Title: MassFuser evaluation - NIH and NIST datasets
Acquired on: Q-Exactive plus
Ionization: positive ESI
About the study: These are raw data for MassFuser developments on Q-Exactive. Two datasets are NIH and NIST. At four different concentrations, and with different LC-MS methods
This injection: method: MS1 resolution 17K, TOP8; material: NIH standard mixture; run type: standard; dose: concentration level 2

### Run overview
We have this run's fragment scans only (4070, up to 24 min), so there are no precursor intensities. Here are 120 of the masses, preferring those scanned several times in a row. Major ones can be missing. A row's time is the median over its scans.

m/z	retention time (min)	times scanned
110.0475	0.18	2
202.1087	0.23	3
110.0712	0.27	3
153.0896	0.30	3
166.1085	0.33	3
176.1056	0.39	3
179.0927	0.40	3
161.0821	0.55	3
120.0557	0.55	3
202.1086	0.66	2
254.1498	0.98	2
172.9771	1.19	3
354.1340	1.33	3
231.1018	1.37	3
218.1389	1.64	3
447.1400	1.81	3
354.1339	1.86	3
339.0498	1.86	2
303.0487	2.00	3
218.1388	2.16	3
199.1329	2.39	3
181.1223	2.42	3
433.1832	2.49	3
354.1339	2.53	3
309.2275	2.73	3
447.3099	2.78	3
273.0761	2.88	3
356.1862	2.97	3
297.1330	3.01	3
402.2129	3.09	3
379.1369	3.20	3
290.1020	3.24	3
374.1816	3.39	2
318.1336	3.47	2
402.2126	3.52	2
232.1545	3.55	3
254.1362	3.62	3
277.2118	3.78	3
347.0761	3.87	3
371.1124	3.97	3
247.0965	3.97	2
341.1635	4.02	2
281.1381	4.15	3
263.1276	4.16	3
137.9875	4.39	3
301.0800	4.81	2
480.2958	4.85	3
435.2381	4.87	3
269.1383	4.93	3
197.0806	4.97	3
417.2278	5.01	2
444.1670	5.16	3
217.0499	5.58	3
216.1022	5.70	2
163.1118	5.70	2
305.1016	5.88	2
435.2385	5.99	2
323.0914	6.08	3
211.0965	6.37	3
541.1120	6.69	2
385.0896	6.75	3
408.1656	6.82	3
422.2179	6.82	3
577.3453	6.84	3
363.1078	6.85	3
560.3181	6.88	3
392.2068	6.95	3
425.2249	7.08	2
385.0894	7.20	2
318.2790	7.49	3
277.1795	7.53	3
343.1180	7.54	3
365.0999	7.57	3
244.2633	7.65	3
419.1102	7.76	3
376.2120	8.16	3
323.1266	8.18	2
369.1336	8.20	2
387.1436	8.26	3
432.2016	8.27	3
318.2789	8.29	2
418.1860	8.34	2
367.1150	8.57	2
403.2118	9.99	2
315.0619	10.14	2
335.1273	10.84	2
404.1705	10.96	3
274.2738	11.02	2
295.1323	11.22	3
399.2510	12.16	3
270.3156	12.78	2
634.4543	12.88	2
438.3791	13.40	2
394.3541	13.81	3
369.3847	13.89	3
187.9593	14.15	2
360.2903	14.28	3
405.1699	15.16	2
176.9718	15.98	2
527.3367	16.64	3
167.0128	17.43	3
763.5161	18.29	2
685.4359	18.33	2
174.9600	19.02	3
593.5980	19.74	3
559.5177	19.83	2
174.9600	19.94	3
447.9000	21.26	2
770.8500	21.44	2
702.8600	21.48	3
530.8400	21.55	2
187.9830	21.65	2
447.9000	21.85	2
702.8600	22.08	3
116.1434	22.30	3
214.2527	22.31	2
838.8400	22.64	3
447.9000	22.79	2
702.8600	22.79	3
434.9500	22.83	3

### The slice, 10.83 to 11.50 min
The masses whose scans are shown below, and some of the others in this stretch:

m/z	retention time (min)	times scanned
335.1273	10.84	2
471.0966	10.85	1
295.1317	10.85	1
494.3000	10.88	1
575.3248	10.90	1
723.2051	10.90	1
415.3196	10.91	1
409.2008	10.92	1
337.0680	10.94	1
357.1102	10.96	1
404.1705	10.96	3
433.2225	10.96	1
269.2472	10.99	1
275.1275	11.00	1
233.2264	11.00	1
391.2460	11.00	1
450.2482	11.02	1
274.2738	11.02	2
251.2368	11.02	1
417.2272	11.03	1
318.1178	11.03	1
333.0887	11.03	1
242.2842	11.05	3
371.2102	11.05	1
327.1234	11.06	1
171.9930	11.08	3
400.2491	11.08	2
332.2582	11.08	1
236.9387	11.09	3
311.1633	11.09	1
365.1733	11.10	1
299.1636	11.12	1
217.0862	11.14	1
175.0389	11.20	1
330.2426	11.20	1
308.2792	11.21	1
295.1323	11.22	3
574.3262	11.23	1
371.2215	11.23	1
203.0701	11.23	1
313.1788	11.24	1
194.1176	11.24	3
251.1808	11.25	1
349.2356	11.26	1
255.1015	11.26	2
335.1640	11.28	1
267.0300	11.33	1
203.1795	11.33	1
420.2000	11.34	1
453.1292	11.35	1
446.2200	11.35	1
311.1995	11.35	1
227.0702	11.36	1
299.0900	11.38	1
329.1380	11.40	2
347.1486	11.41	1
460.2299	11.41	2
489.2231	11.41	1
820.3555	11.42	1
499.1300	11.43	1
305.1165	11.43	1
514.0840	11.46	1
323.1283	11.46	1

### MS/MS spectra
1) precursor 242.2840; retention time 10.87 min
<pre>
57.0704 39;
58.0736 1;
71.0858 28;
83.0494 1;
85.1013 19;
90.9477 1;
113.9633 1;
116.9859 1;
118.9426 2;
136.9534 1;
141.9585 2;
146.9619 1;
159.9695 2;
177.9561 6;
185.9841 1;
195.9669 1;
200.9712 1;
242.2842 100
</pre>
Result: The ion is C16H36N+. Estimated probability 1.00. Likely class: Organonitrogen compounds.
Assigned peaks:
m/z 57.0704 C4H9+ loss of C12H27N
m/z 71.0858 C5H11+ loss of C11H25N
m/z 85.1013 C6H13+ loss of C10H23N
m/z 242.2842 C16H36N+ (precursor)

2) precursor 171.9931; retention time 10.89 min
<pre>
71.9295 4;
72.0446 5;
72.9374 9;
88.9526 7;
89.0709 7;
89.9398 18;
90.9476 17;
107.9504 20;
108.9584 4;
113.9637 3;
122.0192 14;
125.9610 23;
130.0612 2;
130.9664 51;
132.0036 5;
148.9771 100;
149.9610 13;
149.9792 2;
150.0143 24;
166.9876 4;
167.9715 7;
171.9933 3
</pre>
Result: Reads as inorganic or metal-containing ion. Estimated probability 0.80.

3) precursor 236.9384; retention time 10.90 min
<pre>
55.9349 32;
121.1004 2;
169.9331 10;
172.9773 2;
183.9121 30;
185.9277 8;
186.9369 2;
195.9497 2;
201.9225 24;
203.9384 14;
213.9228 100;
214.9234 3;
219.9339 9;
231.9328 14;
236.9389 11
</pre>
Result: Reads as inorganic or metal-containing ion. Estimated probability 0.80.

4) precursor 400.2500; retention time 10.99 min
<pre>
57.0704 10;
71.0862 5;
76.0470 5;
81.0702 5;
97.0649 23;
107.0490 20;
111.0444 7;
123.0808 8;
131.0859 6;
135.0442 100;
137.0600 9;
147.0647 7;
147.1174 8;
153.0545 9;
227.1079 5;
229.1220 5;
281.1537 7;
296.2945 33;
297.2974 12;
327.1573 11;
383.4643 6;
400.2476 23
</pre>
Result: Tentative composition C24H34NO4+. Estimated probability 0.86. Likely class: Benzodioxoles. A better scan would help confirm this.
Assigned peaks:
m/z 57.0704 C4H9+
m/z 71.0862 C5H11+
m/z 81.0702 C6H9+
m/z 97.0649 C6H9O+
m/z 107.0490 C7H7O+
m/z 111.0444 C6H7O2+
m/z 123.0808 C8H11O+
m/z 131.0859 C10H11+
m/z 135.0442 C8H7O2+
m/z 137.0600 C8H9O2+
m/z 147.0647 C6H11O4+
m/z 147.1174 C11H15+
m/z 153.0545 C8H9O3+
m/z 227.1079 C15H15O2+ loss of C9H19NO2
m/z 229.1220 C15H17O2+ loss of C9H17NO2
m/z 281.1537 C19H21O2+ loss of C5H13NO2
m/z 400.2476 C24H34NO4+ (precursor)

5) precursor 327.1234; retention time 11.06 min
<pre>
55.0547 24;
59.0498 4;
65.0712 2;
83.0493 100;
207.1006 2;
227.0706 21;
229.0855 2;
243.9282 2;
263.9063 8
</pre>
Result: The ion is C19H19O5+. Estimated probability 0.99. Likely class: Coumarins and derivatives.
Assigned peaks:
m/z 55.0547 C4H7+
m/z 83.0493 C5H7O+
m/z 227.0706 C14H11O3+ loss of C5H8O2

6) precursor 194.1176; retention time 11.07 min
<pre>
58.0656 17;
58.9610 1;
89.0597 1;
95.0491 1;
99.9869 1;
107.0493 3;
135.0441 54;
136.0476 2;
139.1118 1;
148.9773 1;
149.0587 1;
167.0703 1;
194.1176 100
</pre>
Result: [M]+ of C11H16NO2; best candidate, uncertain: (4-carboxyphenyl)methyl-trimethylazanium, C[N+](C)(C)Cc1ccc(C(=O)O)cc1. Estimated probability 0.57.
Ranked candidates for C11H16NO2 [M]+:
(4-carboxyphenyl)methyl-trimethylazanium, C[N+](C)(C)Cc1ccc(C(=O)O)cc1: 57%
(3-carboxyphenyl)methyl-trimethylazanium, C[N+](C)(C)Cc1cccc(C(=O)O)c1: 6%
not listed: 37%
Assigned peaks:
m/z 58.0656 C3H8N+ loss of C8H8O2
m/z 107.0493 C7H7O+ loss of C4H9NO
m/z 135.0441 C8H7O2+ loss of C3H9N
m/z 194.1176 C11H16NO2+ (precursor)

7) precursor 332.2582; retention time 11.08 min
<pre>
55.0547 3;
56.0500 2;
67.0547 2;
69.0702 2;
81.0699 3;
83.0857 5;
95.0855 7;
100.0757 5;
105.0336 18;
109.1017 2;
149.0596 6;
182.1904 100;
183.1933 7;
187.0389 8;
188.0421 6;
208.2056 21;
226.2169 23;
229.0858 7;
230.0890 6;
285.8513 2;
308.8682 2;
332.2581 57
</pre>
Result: The ion is C21H34NO2+. Estimated probability 0.98.
Assigned peaks:
m/z 83.0857 C6H11+
m/z 95.0855 C7H11+
m/z 100.0757 C5H10NO+
m/z 105.0336 C7H5O+
m/z 149.0596 C9H9O2+ loss of C12H25N
m/z 182.1904 C12H24N+ loss of C9H10O2
m/z 208.2056 C14H26N+ loss of C7H8O2
m/z 226.2169 C14H28NO+ loss of C7H6O
m/z 332.2581 C21H34NO2+ (precursor)

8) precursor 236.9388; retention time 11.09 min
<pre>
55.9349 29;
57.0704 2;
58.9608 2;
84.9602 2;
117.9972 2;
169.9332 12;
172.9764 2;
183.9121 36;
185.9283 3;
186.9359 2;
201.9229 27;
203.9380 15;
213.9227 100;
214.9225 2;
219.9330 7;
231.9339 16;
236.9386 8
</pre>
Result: Reads as inorganic or metal-containing ion. Estimated probability 0.80.

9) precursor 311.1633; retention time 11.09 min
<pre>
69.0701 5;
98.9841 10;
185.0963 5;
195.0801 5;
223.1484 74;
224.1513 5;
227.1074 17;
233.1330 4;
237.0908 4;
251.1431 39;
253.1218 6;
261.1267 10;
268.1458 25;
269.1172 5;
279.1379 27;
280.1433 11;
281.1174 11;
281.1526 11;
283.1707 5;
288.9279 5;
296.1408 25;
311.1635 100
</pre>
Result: The ion is C20H23O3+. Estimated probability 0.99.
Ranked candidates:
COC1=C(C(C)C)C(=O)c2ccc3c(c2C1=O)C=CCC3(C)C as [M+H]+ (in silico): 8%
Aspergiloid A, COC12OCC(O)c3c(C)ccc(c31)C1=C(C2=O)C(C)(C)CCC1 as [M+H-H2O]+: 6%
Aspergiloid H, COC1COC2(O)C(=O)C3=C(CCCC3(C)C)c3ccc(C)c1c32 as [M+H-H2O]+: 5%
not listed: 81%
Assigned peaks:
m/z 69.0701 C5H9+
m/z 185.0963 C13H13O+ loss of C7H10O2
m/z 195.0801 C14H11O+ loss of C6H12O2
m/z 223.1484 C17H19+ loss of C3H4O3
m/z 227.1074 C15H15O2+ loss of C5H8O
m/z 233.1330 C18H17+ loss of C2H6O3
m/z 237.0908 C16H13O2+ loss of C4H10O
m/z 251.1431 C18H19O+ loss of C2H4O2
m/z 253.1218 C17H17O2+ loss of C3H6O
m/z 261.1267 C19H17O+
m/z 268.1458 C18H20O2+•
m/z 269.1172 C17H17O3+ loss of C3H6
m/z 279.1379 C19H19O2+ loss of CH4O
m/z 281.1174 C18H17O3+ loss of C2H6
m/z 281.1526 C19H21O2+ loss of CH2O
m/z 283.1707 C19H23O2+ loss of CO
m/z 296.1408 C19H20O3+•
m/z 311.1635 C20H23O3+ (precursor)

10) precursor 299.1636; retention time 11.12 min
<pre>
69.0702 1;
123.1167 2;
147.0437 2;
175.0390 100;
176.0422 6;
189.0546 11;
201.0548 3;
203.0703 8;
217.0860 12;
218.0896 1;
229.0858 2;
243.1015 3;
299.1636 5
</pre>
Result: C19H23O3+; most likely C19H22O3 as [M+H]+. No structure assigned. Estimated probability 0.92. Likely class: Prenol lipids.
Ranked candidates for C19H22O3 [M+H]+:
ostruthin, CC(C)=CCCC(C)=CCc1cc2ccc(=O)oc2cc1O: 27%
8-geranylumbelliferone, CC(C)=CCCC(C)=CCc1c(O)ccc2ccc(=O)oc12: 20%
not listed: 53%
Assigned peaks:
m/z 175.0390 C10H7O3+ loss of C9H16
m/z 189.0546 C11H9O3+ loss of C8H14
m/z 203.0703 C12H11O3+ loss of C7H12
m/z 217.0860 C13H13O3+ loss of C6H10
m/z 299.1636 C19H23O3+ (precursor)

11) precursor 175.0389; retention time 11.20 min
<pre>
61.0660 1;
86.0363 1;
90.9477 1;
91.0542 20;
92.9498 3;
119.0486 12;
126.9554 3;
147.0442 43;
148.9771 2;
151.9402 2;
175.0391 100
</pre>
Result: The ion is C10H7O3+. Estimated probability 1.00.
Assigned peaks:
m/z 91.0542 C7H7+ loss of C3O3
m/z 119.0486 C8H7O+ loss of C2O2
m/z 147.0442 C9H7O2+ loss of CO
m/z 175.0391 C10H7O3+ (precursor)

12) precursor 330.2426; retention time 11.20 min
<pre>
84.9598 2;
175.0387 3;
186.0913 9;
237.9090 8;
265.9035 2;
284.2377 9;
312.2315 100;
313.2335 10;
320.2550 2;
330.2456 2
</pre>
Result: The ion is C21H32NO2+. Estimated probability 0.98.
Assigned peaks:
m/z 186.0913 C12H12NO+ loss of C9H20O
m/z 284.2377 C20H30N+ loss of CH2O2
m/z 312.2315 C21H30NO+ loss of H2O
m/z 330.2456 C21H32NO2+ (precursor)

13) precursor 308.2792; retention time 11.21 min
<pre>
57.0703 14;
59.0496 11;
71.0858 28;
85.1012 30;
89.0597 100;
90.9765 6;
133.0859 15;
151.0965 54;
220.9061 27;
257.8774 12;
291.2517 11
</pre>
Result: C16H38NO4+; most likely C16H34O4 as [M+NH4]+. No structure assigned. Estimated probability 0.96. Likely class: Organooxygen compounds.
Ranked candidates for C16H34O4 [M+NH4]+:
2-[2-(2-decoxyethoxy)ethoxy]ethanol, CCCCCCCCCCOCCOCCOCCO: 49%
2-[2-[2-(8-methylnonoxy)ethoxy]ethoxy]ethanol, CC(C)CCCCCCCOCCOCCOCCO: 14%
2-[2-[2-(3-methylnonoxy)ethoxy]ethoxy]ethanol, CCCCCCC(C)CCOCCOCCOCCO: 6%
2-[2-[2-(7-methylnonoxy)ethoxy]ethoxy]ethanol, CCC(C)CCCCCCOCCOCCOCCO: 4%
not listed: 27%
Assigned peaks:
m/z 57.0703 C4H9+
m/z 59.0496 C3H7O+
m/z 71.0858 C5H11+
m/z 85.1012 C6H13+
m/z 151.0965 C6H15O4+ loss of C10H23N
m/z 291.2517 C16H35O4+ loss of NH3

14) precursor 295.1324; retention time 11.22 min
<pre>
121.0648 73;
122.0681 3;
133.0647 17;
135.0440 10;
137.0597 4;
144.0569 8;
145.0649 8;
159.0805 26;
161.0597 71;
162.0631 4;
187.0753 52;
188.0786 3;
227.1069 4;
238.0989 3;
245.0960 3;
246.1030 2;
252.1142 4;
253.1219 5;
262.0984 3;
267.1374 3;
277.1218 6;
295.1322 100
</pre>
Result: Neutral formula C19H18O3 ([M+H]+); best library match 1,5-bis(4-methoxyphenyl)penta-1,4-dien-3-one, SMILES COc1ccc(C=CC(=O)C=Cc2ccc(OC)cc2)cc1.
Assigned peaks:
m/z 121.0648 C8H9O+ loss of C11H10O2
m/z 133.0647 C9H9O+ (piece *C=Cc1ccc(OC)cc1)
m/z 135.0440 C8H7O2+ loss of C11H12O
m/z 137.0597 C8H9O2+ loss of C11H10O
m/z 144.0569 C10H8O+•
m/z 145.0649 C10H9O+ loss of C9H10O2
m/z 159.0805 C11H11O+ loss of C8H8O2
m/z 161.0597 C10H9O2+ (piece *C(=O)C=Cc1ccc(OC)cc1)
m/z 187.0753 C12H11O2+ (piece *C=CC(=O)C=Cc1ccc(OC)cc1)
m/z 227.1069 C15H15O2+ loss of C4H4O
m/z 245.0960 C18H13O+
m/z 253.1219 C17H17O2+ loss of C2H2O
m/z 267.1374 C18H19O2+ loss of CO
m/z 277.1218 C19H17O2+ loss of H2O
m/z 295.1322 C19H19O3+ (precursor)

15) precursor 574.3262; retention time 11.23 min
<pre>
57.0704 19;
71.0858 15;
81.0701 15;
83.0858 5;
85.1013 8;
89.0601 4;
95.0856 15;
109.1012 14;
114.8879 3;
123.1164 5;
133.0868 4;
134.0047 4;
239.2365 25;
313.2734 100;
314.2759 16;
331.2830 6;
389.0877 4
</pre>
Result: Tentatively the lipid SQMG 16:0 (C25H48O11S, [M+NH4]+). Estimated probability 0.57.
Assigned peaks:
m/z 57.0704 C4H9+
m/z 71.0858 C5H11+
m/z 81.0701 C6H9+
m/z 83.0858 C6H11+
m/z 85.1013 C6H13+
m/z 95.0856 C7H11+
m/z 109.1012 C8H13+
m/z 123.1164 C9H15+
m/z 239.2365 C16H31O+
m/z 313.2734 C19H37O3+
m/z 331.2830 C19H39O4+

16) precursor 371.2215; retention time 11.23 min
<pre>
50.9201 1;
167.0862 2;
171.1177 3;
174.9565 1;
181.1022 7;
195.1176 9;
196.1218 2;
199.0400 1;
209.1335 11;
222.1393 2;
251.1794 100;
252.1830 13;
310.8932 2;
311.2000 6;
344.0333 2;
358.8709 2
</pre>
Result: The ion is C23H31O4+. Estimated probability 1.00. Likely class: Prenol lipids.
Assigned peaks:
m/z 195.1176 C15H15+ loss of C8H16O4
m/z 209.1335 C16H17+ loss of C7H14O4
m/z 251.1794 C19H23+ loss of C4H8O4
m/z 311.2000 C21H27O2+ loss of C2H4O2

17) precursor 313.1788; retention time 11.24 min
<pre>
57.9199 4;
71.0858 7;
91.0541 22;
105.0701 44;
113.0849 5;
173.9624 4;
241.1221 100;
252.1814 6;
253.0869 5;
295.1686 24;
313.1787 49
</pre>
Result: Tentative composition C20H25O3+. Estimated probability 0.59.
Assigned peaks:
m/z 71.0858 C5H11+
m/z 91.0541 C7H7+
m/z 105.0701 C8H9+
m/z 241.1221 C16H17O2+ loss of C4H8O
m/z 295.1686 C20H23O2+ loss of H2O
m/z 313.1787 C20H25O3+ (precursor)

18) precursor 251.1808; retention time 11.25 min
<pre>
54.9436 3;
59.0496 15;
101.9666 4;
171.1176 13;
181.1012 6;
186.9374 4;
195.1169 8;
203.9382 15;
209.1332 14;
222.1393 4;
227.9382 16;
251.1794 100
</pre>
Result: Tentative composition C19H23+. A better scan would help confirm this.

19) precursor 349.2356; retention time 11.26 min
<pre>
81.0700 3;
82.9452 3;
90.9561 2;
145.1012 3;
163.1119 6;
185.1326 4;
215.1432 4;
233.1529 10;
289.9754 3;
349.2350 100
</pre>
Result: Tentative composition C19H34NaO4+.

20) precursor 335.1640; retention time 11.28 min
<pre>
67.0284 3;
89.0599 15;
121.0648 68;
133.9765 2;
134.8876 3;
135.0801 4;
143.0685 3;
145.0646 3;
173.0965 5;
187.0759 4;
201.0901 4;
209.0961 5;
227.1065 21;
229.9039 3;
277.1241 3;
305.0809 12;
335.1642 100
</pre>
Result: C22H23O3+; most likely C22H22O3 as [M+H]+. No structure assigned. Estimated probability 0.92.
Ranked candidates for C22H22O3 [M+H]+:
COc1ccc(C=CC2=CC(=O)CC(c3ccc(OC)cc3)C2)cc1 (in silico): 13%
2,3-bis[(4-methoxyphenyl)methylidene]cyclohexan-1-one, COc1ccc(C=C2CCCC(=O)C2=Cc2ccc(OC)cc2)cc1: 13%
2,6-bis[(4-methoxyphenyl)methylidene]cyclohexan-1-one, COc1ccc(C=C2CCCC(=Cc3ccc(OC)cc3)C2=O)cc1: 8%
not listed: 66%
Assigned peaks:
m/z 121.0648 C8H9O+
m/z 135.0801 C9H11O+
m/z 145.0646 C10H9O+ loss of C12H14O2
m/z 173.0965 C12H13O+ loss of C10H10O2
m/z 187.0759 C12H11O2+ loss of C10H12O
m/z 201.0901 C13H13O2+ loss of C9H10O
m/z 209.0961 C15H13O+ loss of C7H10O2
m/z 227.1065 C15H15O2+ loss of C7H8O
m/z 335.1642 C22H23O3+ (precursor)

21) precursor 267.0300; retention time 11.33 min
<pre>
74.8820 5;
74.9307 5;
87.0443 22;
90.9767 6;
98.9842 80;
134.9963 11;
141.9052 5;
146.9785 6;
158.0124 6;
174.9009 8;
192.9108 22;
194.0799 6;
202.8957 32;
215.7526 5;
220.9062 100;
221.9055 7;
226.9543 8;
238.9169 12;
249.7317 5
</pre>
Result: Reads as inorganic or metal-containing ion. Estimated probability 0.80.

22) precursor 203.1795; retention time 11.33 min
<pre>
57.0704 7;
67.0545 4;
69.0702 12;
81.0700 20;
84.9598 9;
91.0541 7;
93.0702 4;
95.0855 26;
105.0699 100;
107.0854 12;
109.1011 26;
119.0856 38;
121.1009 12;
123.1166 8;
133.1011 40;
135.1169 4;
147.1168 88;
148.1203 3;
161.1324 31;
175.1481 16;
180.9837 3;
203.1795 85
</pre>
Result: The ion is C15H23+. Estimated probability 1.00.
Assigned peaks:
m/z 57.0704 C4H9+ loss of C11H14
m/z 69.0702 C5H9+ loss of C10H14
m/z 81.0700 C6H9+ loss of C9H14
m/z 91.0541 C7H7+ loss of C8H16
m/z 95.0855 C7H11+ loss of C8H12
m/z 105.0699 C8H9+ loss of C7H14
m/z 107.0854 C8H11+ loss of C7H12
m/z 109.1011 C8H13+ loss of C7H10
m/z 119.0856 C9H11+ loss of C6H12
m/z 121.1009 C9H13+ loss of C6H10
m/z 123.1166 C9H15+ loss of C6H8
m/z 133.1011 C10H13+ loss of C5H10
m/z 135.1169 C10H15+ loss of C5H8
m/z 147.1168 C11H15+ loss of C4H8
m/z 161.1324 C12H17+ loss of C3H6
m/z 175.1481 C13H19+ loss of C2H4
m/z 203.1795 C15H23+ (precursor)

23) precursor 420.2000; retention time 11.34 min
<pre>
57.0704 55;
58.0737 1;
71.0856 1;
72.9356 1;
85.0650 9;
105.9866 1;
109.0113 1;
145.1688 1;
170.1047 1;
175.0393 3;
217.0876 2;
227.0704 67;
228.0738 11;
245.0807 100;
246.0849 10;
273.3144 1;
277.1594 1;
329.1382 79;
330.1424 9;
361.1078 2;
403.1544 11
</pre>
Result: C22H30NO7+; most likely C22H26O7 as [M+NH4]+. No structure assigned. Estimated probability 0.99. Likely class: Coumarins and derivatives.
Assigned peaks:
m/z 57.0704 C4H9+
m/z 85.0650 C5H9O+
m/z 227.0704 C14H11O3+ loss of C8H19NO4
m/z 245.0807 C14H13O4+ loss of C8H17NO3
m/z 329.1382 C19H21O5+ loss of C3H9NO2

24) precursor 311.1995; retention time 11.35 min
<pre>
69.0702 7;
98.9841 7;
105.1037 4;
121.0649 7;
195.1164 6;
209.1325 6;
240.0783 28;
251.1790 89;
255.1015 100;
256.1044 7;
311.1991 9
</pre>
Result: Tentative composition C21H27O2+. A better scan would help confirm this. Much of the strong signal is not assigned to this ion.

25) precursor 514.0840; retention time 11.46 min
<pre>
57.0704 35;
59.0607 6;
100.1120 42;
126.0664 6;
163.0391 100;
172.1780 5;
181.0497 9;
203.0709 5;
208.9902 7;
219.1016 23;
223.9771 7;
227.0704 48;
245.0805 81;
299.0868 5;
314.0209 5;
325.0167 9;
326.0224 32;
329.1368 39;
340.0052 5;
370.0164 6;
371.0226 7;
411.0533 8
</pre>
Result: By mass alone: 100.1120 C6H14N+, 59.0607 C2H7N2+, 57.0704 C4H9+. No confident formula. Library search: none.

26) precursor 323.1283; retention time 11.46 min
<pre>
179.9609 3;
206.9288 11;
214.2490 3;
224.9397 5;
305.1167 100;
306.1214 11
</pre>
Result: Tentative composition C20H19O4+. Estimated probability 0.90.
Ranked candidates for C20H18O4 [M+H]+:
Rubiginone B1, COc1cccc2c1C(=O)c1ccc3c(c1C2=O)C(O)CC(C)C3: 11%
not listed: 89%
Assigned peaks:
m/z 305.1167 C20H17O3+ loss of H2O

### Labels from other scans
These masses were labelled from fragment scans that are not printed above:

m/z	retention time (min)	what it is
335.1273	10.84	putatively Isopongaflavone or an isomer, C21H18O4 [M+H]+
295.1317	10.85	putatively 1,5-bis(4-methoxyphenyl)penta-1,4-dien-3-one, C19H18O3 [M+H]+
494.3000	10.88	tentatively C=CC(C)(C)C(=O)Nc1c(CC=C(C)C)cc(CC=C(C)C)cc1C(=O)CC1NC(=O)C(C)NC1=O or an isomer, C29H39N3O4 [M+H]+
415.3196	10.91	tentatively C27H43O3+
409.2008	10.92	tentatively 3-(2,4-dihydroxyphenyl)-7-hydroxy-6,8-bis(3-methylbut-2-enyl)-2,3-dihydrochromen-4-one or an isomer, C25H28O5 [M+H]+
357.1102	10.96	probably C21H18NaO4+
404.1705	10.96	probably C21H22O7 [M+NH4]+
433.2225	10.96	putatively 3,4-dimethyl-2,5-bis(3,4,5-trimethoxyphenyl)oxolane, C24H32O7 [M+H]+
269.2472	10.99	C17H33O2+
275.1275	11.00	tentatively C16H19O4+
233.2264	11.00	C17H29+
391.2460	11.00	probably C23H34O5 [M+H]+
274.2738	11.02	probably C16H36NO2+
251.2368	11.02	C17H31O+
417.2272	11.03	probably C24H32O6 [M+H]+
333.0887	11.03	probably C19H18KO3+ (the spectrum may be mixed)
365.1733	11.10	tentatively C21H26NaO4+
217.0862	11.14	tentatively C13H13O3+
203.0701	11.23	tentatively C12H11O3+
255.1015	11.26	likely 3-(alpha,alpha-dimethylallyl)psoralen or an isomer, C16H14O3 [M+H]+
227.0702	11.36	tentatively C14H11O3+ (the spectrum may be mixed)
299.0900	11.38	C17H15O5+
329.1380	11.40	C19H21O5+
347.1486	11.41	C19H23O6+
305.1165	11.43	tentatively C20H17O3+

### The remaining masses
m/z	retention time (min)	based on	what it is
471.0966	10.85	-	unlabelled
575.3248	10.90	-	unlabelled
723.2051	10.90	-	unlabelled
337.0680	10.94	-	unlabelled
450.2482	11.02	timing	probably [M+NH4]+ of the molecule that gives 433.2225 (C24H32O7)
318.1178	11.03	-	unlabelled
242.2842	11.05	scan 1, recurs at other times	C16H36N+ (perhaps background, or a peak's tail)
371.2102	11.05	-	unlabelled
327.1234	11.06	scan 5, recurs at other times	C19H19O5+ (perhaps background, or a peak's tail)
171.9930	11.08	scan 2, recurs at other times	probably an inorganic or metal-containing ion (perhaps background, or a peak's tail)
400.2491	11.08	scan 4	tentatively C24H34NO4+
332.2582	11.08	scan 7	C21H34NO2+
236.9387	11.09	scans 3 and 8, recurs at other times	probably an inorganic or metal-containing ion (perhaps background, or a peak's tail)
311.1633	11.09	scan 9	C20H23O3+
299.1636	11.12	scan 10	probably C19H22O3 [M+H]+
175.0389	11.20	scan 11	C10H7O3+
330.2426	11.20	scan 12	C21H32NO2+
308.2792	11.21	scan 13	probably C16H34O4 [M+NH4]+
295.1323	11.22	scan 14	putatively 1,5-bis(4-methoxyphenyl)penta-1,4-dien-3-one, C19H18O3 [M+H]+
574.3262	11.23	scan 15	tentatively SQMG 16:0, C25H48O11S [M+NH4]+
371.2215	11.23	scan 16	C23H31O4+
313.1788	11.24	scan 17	tentatively C20H25O3+
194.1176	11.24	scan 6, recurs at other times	tentatively (4-carboxyphenyl)methyl-trimethylazanium, C11H16NO2 [M]+, usually a lab contaminant (perhaps background, or a peak's tail)
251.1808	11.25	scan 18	tentatively C19H23+
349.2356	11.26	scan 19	tentatively C19H34NaO4+
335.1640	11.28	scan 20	probably C22H22O3 [M+H]+
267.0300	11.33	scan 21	probably an inorganic or metal-containing ion
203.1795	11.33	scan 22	C15H23+
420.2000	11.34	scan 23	probably C22H26O7 [M+NH4]+
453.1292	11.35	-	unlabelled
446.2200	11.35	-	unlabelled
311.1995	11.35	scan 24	tentatively C21H27O2+ (the spectrum may be mixed)
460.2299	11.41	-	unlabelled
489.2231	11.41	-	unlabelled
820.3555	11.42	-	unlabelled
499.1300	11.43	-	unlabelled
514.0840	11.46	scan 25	unlabelled
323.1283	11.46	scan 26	tentatively C20H19O4+

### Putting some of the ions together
- At 10.96 min, 2 masses probably come from one molecule, putatively 3,4-dimethyl-2,5-bis(3,4,5-trimethoxyphenyl)oxolane (C24H32O7): 433.2225 [M+H]+ and 450.2482 [M+NH4]+.